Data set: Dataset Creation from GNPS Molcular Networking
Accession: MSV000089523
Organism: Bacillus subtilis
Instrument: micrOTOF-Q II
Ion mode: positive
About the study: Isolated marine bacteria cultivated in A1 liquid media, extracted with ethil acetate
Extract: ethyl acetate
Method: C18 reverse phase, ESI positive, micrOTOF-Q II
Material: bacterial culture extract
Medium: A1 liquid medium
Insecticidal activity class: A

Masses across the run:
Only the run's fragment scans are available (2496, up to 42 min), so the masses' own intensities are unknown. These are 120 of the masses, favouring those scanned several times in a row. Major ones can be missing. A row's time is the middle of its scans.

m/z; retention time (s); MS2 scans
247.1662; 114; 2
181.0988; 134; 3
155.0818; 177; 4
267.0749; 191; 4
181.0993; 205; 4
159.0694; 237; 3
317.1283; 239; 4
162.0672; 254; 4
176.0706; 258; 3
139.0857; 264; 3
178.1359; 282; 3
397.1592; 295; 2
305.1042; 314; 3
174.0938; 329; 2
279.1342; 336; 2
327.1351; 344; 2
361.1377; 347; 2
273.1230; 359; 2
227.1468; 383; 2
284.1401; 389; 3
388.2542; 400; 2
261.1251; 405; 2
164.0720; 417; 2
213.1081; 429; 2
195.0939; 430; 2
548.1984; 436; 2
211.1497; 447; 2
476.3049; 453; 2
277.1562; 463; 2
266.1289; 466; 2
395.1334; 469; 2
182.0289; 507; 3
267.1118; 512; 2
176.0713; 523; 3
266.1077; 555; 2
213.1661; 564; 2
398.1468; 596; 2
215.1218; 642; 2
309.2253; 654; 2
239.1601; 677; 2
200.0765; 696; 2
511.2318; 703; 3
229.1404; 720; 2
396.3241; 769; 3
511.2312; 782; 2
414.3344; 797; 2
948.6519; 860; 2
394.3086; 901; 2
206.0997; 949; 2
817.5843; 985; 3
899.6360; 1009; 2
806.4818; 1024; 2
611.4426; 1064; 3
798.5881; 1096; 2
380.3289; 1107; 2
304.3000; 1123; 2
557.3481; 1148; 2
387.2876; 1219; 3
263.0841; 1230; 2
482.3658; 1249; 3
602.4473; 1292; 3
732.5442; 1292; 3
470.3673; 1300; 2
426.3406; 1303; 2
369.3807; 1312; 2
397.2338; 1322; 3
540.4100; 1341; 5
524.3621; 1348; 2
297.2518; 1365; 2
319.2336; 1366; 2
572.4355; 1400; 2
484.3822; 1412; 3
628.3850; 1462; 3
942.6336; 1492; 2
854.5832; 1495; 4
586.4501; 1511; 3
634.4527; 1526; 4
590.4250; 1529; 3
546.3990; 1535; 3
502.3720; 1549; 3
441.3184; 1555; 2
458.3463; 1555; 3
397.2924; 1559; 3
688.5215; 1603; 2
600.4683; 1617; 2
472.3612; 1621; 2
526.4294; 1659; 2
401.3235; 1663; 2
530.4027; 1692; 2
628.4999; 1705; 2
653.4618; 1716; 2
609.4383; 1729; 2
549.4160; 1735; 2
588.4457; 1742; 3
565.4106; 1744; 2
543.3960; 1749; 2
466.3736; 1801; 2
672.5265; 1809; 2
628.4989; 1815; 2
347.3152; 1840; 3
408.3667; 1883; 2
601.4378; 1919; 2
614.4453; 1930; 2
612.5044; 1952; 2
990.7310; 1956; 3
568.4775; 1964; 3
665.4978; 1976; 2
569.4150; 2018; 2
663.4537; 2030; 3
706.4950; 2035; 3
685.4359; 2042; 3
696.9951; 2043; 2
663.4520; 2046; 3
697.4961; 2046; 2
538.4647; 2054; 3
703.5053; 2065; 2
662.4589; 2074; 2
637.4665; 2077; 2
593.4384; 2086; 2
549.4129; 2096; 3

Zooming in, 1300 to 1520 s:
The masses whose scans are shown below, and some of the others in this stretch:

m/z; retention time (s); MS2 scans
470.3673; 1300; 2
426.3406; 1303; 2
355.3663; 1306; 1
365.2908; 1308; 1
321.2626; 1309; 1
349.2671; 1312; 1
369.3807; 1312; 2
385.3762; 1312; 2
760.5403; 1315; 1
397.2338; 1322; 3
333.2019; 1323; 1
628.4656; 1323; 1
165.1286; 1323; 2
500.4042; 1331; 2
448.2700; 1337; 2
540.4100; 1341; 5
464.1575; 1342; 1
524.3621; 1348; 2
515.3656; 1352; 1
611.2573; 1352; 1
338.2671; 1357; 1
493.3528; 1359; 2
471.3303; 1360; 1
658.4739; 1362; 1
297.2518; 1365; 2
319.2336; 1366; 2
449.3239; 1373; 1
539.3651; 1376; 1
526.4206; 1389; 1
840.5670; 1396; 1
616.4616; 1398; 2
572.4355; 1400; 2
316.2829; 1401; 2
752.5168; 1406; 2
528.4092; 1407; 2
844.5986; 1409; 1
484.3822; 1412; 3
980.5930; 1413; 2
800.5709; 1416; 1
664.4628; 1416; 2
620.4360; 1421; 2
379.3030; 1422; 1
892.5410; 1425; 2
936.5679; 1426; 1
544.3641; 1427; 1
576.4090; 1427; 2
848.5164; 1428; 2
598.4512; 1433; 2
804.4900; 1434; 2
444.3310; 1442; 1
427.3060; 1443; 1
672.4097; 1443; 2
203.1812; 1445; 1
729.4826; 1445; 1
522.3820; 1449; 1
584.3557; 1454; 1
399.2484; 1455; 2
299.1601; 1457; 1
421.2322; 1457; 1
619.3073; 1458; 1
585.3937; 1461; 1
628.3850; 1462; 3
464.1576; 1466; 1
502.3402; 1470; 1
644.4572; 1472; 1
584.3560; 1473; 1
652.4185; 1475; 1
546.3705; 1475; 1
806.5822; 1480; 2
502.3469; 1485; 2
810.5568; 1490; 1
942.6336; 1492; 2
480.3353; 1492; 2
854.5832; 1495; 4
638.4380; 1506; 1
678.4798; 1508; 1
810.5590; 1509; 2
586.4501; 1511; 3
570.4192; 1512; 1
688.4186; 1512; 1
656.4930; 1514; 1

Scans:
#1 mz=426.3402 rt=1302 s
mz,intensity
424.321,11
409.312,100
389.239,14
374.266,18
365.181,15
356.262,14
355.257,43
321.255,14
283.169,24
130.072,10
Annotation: Precursor loses NH3 to 409.312. Ranked ion formulas (unconfirmed): C28H44NO2+, score 0.28. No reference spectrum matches.

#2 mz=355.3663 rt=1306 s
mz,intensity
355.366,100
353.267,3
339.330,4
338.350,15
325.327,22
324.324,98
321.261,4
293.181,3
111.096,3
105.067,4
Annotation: Precursor loses CH5N to 324.324. C22H47N2O+; most likely C22H46N2O as [M+H]+. No structure assigned. A better scan would help confirm this. Estimated probability 0.76.

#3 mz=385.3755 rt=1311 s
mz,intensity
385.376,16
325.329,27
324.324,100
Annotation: Tentative composition C23H49N2O2+. Estimated probability 0.71.

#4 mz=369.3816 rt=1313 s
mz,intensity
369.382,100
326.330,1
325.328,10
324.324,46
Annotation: Precursor loses C2H7N to 324.324. [M+H]+ of C23H48N2O; probably Stearamidopropyl dimethylamine, CCCCCCCCCCCCCCCCCC(=O)NCCCN(C)C or a near isomer. Estimated probability 0.80. Class: Fatty Acyls.

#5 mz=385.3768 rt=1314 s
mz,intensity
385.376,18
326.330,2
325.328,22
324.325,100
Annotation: C23H49N2O2+; most likely C23H48N2O2 as [M+H]+. No structure assigned. Estimated probability 0.72.
Ranked candidates for C23H48N2O2 [M+H]+: N,N-dimethyl-3-(octadecanoylamino)propan-1-amine oxide, CCCCCCCCCCCCCCCCCC(=O)NCCC[N+](C)(C)[O-]: 49%; not listed: 51%

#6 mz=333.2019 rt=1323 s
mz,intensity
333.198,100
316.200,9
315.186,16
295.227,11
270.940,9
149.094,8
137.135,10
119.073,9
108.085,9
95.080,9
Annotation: No formula scored well. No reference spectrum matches.

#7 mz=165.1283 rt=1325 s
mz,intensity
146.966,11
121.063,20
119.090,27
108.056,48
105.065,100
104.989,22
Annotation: Tentative composition C11H17O+. Some main peaks are unassigned, so the spectrum may be mixed.

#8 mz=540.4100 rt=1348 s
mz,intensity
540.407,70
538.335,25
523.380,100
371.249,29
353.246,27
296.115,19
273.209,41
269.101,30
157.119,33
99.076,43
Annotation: Precursor loses NH3 to 523.380. No formula scored well. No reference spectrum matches.

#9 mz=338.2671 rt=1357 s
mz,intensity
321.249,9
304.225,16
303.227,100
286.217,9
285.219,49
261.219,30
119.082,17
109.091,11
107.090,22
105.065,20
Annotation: Precursor loses H2O + NH3 to 303.227. Assigned ions: 303.227 C20H31O2+, 285.219 C20H29O+, 261.219 C18H29O+. Tentative composition C20H36NO3+. Estimated probability 0.59.

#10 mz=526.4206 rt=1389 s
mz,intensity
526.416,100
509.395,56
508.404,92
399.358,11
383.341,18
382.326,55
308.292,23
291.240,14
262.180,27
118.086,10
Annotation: Precursor loses NH3 to 509.395, H2O to 508.404. Peaks explained: 509.395 C29H53N2O5+, 508.404 C29H54N3O4+, 383.341 C26H43N2+, 382.326 C23H44NO3+, 308.292 C20H38NO+, 262.180 C16H24NO2+. Tentative composition C29H56N3O5+. Estimated probability 0.60.

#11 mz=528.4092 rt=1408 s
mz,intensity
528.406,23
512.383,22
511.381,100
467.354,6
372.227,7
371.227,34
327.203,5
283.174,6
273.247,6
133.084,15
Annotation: Fragments: 511.381 C26H55O9+, 467.354 C24H51O8+, 371.227 C16H35O9+, 133.084 C6H13O3+. C26H58NO9+; most likely C26H54O9 as [M+NH4]+. No structure assigned. Estimated probability 0.96. Class: Organooxygen compounds.
Ranked candidates for C26H54O9 [M+NH4]+: CCCCCCCCCCOCCOCCOCCOCCOCCOCCOCCOCCO: 48%; CC(C)CCCCCCCOCCOCCOCCOCCOCCOCCOCCOCCO: 5%; CCCCCC(CCC)COCCOCCOCCOCCOCCOCCOCCOCCO: 4%; not listed: 43%

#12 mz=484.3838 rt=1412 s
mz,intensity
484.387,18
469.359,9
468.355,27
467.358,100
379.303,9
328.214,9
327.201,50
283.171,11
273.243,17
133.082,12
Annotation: Fragment formulas: 468.355 C23H50NO8+, 467.358 C24H51O8+, 327.201 C14H31O8+, 283.171 C12H27O7+. The ion is C24H54NO8+. Estimated probability 0.99. Class: Organooxygen compounds.

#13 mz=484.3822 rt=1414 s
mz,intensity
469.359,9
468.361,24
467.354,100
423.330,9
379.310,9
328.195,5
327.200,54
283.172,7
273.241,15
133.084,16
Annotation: Assigned product ions: 467.354 C24H51O8+, 327.200 C14H31O8+, 133.084 C6H13O3+. C24H54NO8+; most likely C24H50O8 as [M+NH4]+. No structure assigned. Estimated probability 0.96. Class: Organooxygen compounds.
Ranked candidates for C24H50O8 [M+NH4]+: CCCCCCCCCCOCCOCCOCCOCCOCCOCCOCCO: 49%; CC(C)CCCCCCCOCCOCCOCCOCCOCCOCCOCCO: 10%; not listed: 41%

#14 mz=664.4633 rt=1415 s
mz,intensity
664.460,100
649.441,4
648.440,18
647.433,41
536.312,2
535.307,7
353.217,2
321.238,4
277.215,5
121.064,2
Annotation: Assigned ions: 647.433 C34H63O11+, 535.307 C26H47O11+, 321.238 C20H33O3+, 277.215 C18H29O2+. C34H66NO11+; most likely C34H62O11 as [M+NH4]+. No structure assigned. Estimated probability 0.96. Class: Benzene and substituted derivatives.
Ranked candidates for C34H62O11 [M+NH4]+: Oxtoxynol-10, CC(C)(C)CC(C)(C)c1ccc(OCCOCCOCCOCCOCCOCCOCCOCCOCCOCCO)cc1: 48%; CCCCCC(C)(C)c1ccc(OCCOCCOCCOCCOCCOCCOCCOCCOCCOCCO)cc1: 7%; CCCCCCCCc1ccc(OCCOCCOCCOCCOCCOCCOCCOCCOCCOCCO)cc1: 4%; CCCCCCCCc1ccccc1OCCOCCOCCOCCOCCOCCOCCOCCOCCOCCO: 4%; not listed: 37%

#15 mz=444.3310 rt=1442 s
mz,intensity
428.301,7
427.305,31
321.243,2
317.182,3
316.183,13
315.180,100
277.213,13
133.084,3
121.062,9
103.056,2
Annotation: Precursor loses NH3 to 427.305. Peaks explained: 428.301 C23H42NO6+, 427.305 C24H43O6+, 315.180 C16H27O6+, 121.062 C8H9O+. Likely CC(C)(C)CC(C)(C)c1ccc(OCCOCCOCCOCCOCCO)cc1 (C24H42O6, [M+NH4]+). Estimated probability 0.74.
Ranked candidates for C24H42O6 [M+NH4]+: CC(C)(C)CC(C)(C)c1ccc(OCCOCCOCCOCCOCCO)cc1: 74%; not listed: 26%

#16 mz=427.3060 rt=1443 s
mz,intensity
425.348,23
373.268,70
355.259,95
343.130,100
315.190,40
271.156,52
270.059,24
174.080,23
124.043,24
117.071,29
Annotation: Elutes with scan 15, and together they fit one molecule, C24H42O6, as [M+NH4]+ there and [M+H]+ here. That would make the ion C24H43O6+.

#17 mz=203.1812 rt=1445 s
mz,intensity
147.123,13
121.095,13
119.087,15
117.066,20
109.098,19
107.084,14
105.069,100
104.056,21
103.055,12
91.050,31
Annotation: Tentative composition C15H23+. The call may need more than this one scan.

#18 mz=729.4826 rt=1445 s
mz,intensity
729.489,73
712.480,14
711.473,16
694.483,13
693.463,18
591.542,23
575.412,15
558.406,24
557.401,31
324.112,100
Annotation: Precursor loses H2O to 711.473, 2 H2O to 693.463. No formula scored well. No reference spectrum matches.

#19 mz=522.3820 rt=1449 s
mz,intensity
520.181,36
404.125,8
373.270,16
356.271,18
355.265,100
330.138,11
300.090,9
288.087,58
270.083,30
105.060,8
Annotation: Tentative composition C30H52NO6+. Some main peaks are unassigned, so the spectrum may be mixed.

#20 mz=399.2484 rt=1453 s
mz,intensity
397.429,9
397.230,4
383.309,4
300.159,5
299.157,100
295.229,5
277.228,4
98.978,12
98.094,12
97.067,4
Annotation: [M+H]+ of C18H39O7P; best candidate, uncertain: Tri(butoxyethyl)phosphate, CCCCOCCOP(=O)(OCCOCCCC)OCCOCCCC. A better scan would help confirm this. Estimated probability 0.54.
Ranked candidates for C18H39O7P [M+H]+: Tri(butoxyethyl)phosphate, CCCCOCCOP(=O)(OCCOCCCC)OCCOCCCC: 54%; not listed: 46%

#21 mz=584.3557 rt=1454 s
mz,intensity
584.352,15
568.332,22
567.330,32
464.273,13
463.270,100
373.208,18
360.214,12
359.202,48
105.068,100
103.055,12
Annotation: Precursor loses NH3 to 567.330. Ranked ion formulas (unconfirmed): C29H50N3O9+, score 0.22. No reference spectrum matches.

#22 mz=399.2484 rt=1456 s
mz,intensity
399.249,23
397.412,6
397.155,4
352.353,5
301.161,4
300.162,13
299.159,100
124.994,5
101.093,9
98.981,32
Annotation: [M+H]+ of C18H39O7P; best candidate, uncertain: Tri(butoxyethyl)phosphate, CCCCOCCOP(=O)(OCCOCCCC)OCCOCCCC. Estimated probability 0.58. Class: Organic phosphoric acids and derivatives.
Ranked candidates for C18H39O7P [M+H]+: Tri(butoxyethyl)phosphate, CCCCOCCOP(=O)(OCCOCCCC)OCCOCCCC: 58%; not listed: 42%

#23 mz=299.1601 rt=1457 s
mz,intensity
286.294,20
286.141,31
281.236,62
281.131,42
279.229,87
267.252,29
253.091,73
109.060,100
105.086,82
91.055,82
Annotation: Tentative composition C12H28O6P+. May be an in-source fragment. Some main peaks are unassigned, so the spectrum may be mixed.

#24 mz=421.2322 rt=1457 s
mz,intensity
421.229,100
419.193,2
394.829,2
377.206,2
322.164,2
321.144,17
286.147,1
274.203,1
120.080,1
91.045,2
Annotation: Elutes with scan 20, and the two masses fit one molecule, C18H39O7P, as [M+H]+ there and [M+Na]+ here. [M+Na]+ of C18H39O7P; best candidate, uncertain: Tri(butoxyethyl)phosphate, CCCCOCCOP(=O)(OCCOCCCC)OCCOCCCC. Estimated probability 0.58. Class: Organic phosphoric acids and derivatives.
Ranked candidates for C18H39O7P [M+Na]+: Tri(butoxyethyl)phosphate, CCCCOCCOP(=O)(OCCOCCCC)OCCOCCCC: 58%; not listed: 42%

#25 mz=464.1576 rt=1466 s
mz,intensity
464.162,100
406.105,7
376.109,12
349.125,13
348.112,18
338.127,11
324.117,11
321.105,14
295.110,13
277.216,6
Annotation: No formula scored well. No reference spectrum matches.

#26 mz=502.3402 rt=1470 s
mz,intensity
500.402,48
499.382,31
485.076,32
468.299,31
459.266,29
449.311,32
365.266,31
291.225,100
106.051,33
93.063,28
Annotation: No formula scored well. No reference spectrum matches.

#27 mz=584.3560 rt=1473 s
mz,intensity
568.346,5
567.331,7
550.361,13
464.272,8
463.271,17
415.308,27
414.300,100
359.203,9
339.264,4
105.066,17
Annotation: Precursor loses H2S to 550.361. Ranked ion formulas (unconfirmed): C29H50N3O9+, score 0.47. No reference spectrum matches.

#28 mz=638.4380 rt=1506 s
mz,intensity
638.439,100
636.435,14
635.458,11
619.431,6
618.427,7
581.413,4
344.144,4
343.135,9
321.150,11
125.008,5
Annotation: Precursor loses HF to 618.427. No formula scored well. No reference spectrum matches.

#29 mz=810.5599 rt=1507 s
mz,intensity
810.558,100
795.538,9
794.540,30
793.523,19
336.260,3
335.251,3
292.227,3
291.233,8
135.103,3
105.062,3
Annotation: Precursor loses NH3 to 793.523. C41H80NO14+; most likely C41H76O14 as [M+NH4]+. No structure assigned. A better scan would help confirm this. Estimated probability 0.82.
Ranked candidates for C41H76O14 [M+NH4]+: CCCCCCCCCc1ccc(OCCOCCOCCOCCOCCOCCOCCOCCOCCOCCOCCOCCOCCO)cc1: 42%; CCC(C)CCC(CC)c1ccc(OCCOCCOCCOCCOCCOCCOCCOCCOCCOCCOCCOCCOCCO)cc1: 3%; not listed: 55%

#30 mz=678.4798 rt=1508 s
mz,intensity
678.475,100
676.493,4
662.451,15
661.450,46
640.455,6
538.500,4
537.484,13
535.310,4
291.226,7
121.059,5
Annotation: Precursor loses NH3 to 661.450. The ion is C35H68NO11+. A better scan would help confirm this. Estimated probability 0.92.

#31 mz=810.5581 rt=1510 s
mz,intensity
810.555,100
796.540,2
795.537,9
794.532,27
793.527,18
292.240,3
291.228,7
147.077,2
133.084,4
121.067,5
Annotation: Precursor loses NH3 to 793.527. Assigned product ions: 793.527 C41H77O14+, 291.228 C19H31O2+, 133.084 C6H13O3+. C41H80NO14+; most likely C41H76O14 as [M+NH4]+. No structure assigned. Estimated probability 0.86.
Ranked candidates for C41H76O14 [M+NH4]+: CCCCCCCCCc1ccc(OCCOCCOCCOCCOCCOCCOCCOCCOCCOCCOCCOCCOCCO)cc1: 52%; CCC(C)CCC(CC)c1ccc(OCCOCCOCCOCCOCCOCCOCCOCCOCCOCCOCCOCCOCCO)cc1: 4%; not listed: 44%

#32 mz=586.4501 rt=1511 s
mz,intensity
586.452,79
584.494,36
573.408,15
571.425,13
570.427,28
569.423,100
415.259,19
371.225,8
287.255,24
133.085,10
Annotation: Precursor loses NH3 to 569.423. C29H64NO10+; most likely C29H60O10 as [M+NH4]+. No structure assigned. Estimated probability 0.76. Class: Organooxygen compounds. A better scan would help confirm this.
Ranked candidates for C29H60O10 [M+NH4]+: CCCCCCCCCCCOCCOCCOCCOCCOCCOCCOCCOCCOCCO: 35%; not listed: 65%

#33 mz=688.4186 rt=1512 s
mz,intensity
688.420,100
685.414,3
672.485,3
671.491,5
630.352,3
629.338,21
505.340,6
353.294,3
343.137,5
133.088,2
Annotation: Precursor loses C3H9N to 629.338. Tentatively the lipid PC 25:1;O2 (C33H64NO10P, [M+Na]+). Estimated probability 0.60.

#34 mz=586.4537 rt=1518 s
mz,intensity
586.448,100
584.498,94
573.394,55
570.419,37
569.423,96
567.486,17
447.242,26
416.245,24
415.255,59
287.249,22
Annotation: Precursor loses NH3 to 569.423. Tentative composition C29H64NO10+. A better scan would help confirm this.

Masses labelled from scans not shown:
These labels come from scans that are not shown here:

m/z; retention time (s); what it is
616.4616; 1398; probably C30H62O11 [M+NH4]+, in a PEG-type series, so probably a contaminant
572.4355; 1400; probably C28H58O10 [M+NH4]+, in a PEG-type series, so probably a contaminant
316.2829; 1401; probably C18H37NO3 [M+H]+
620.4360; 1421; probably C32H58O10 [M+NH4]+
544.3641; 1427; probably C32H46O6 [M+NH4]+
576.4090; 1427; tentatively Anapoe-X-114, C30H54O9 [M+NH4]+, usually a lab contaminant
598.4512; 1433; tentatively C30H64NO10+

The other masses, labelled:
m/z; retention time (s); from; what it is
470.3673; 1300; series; likely an ethoxylated polymer, one of a series with steps of C2H4O
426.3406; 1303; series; likely an ethoxylated polymer, one of a series with steps of C2H4O
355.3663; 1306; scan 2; probably C22H46N2O [M+H]+
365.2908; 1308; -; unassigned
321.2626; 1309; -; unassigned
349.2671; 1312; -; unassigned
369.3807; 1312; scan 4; likely Stearamidopropyl dimethylamine or an isomer, C23H48N2O [M+H]+, usually a lab contaminant
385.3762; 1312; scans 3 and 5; probably C23H48N2O2 [M+H]+
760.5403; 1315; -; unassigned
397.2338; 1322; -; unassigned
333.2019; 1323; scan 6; unassigned
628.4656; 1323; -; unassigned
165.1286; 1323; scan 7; tentatively C11H17O+ (the spectrum may be mixed)
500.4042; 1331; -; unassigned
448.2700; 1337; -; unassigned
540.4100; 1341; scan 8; unassigned
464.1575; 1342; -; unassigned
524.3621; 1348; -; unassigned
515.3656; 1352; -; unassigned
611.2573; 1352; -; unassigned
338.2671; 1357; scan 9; tentatively C20H36NO3+
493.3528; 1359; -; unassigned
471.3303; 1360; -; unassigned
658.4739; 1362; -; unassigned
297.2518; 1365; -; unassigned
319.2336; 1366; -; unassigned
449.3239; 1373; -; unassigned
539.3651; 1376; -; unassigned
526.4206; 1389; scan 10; tentatively C29H56N3O5+
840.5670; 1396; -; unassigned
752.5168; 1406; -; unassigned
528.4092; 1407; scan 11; probably C26H54O9 [M+NH4]+, in a PEG-type series, so probably a contaminant
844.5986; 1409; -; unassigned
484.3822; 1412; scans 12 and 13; probably C24H50O8 [M+NH4]+, in a PEG-type series, so probably a contaminant
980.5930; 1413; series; likely an ethoxylated polymer, one of a series with steps of C2H4O
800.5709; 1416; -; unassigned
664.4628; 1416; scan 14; probably C34H62O11 [M+NH4]+
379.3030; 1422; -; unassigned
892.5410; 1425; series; likely an ethoxylated polymer, one of a series with steps of C2H4O
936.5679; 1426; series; likely an ethoxylated polymer, one of a series with steps of C2H4O
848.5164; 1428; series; likely an ethoxylated polymer, one of a series with steps of C2H4O
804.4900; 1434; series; likely an ethoxylated polymer, one of a series with steps of C2H4O
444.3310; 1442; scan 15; likely CC(C)(C)CC(C)(C)c1ccc(OCCOCCOCCOCCOCCO)cc1, C24H42O6 [M+NH4]+, usually a lab contaminant
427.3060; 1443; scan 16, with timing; probably [M+H]+ of the molecule that gives 444.3310 (likely CC(C)(C)CC(C)(C)c1ccc(OCCOCCOCCOCCOCCO)cc1), usually a lab contaminant
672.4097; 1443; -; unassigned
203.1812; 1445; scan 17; tentatively C15H23+
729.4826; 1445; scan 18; unassigned
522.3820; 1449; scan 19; tentatively C30H52NO6+ (the spectrum may be mixed)
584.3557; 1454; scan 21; unassigned
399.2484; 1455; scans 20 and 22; tentatively Tri(butoxyethyl)phosphate, C18H39O7P [M+H]+, usually a lab contaminant
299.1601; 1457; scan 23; tentatively C12H28O6P+ (the spectrum may be mixed)
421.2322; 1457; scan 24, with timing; probably [M+Na]+ of the molecule that gives 399.2484 (tentatively Tri(butoxyethyl)phosphate), usually a lab contaminant
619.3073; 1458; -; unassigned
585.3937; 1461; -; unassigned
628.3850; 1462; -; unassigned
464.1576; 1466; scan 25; unassigned
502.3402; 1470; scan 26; unassigned
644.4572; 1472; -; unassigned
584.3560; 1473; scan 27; unassigned
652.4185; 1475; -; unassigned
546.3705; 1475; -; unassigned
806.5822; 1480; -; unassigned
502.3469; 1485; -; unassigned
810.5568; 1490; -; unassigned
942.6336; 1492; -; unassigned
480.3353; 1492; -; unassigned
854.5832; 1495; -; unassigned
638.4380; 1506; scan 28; unassigned
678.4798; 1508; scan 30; probably C35H68NO11+, in a PEG-type series, so probably a contaminant
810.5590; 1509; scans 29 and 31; probably C41H76O14 [M+NH4]+
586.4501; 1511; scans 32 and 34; probably C29H60O10 [M+NH4]+
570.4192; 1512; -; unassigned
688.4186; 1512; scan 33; tentatively PC 25:1;O2, C33H64NO10P [M+Na]+
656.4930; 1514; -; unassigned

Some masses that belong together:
- At 1442 s, 2 masses probably come from one molecule, likely CC(C)(C)CC(C)(C)c1ccc(OCCOCCOCCOCCOCCO)cc1 (C24H42O6), usually a lab contaminant: 444.3310 [M+NH4]+ and 427.3060 [M+H]+.
- At 1455 s, 2 masses probably come from one molecule, tentatively Tri(butoxyethyl)phosphate (C18H39O7P), usually a lab contaminant: 399.2484 [M+H]+ and 421.2322 [M+Na]+.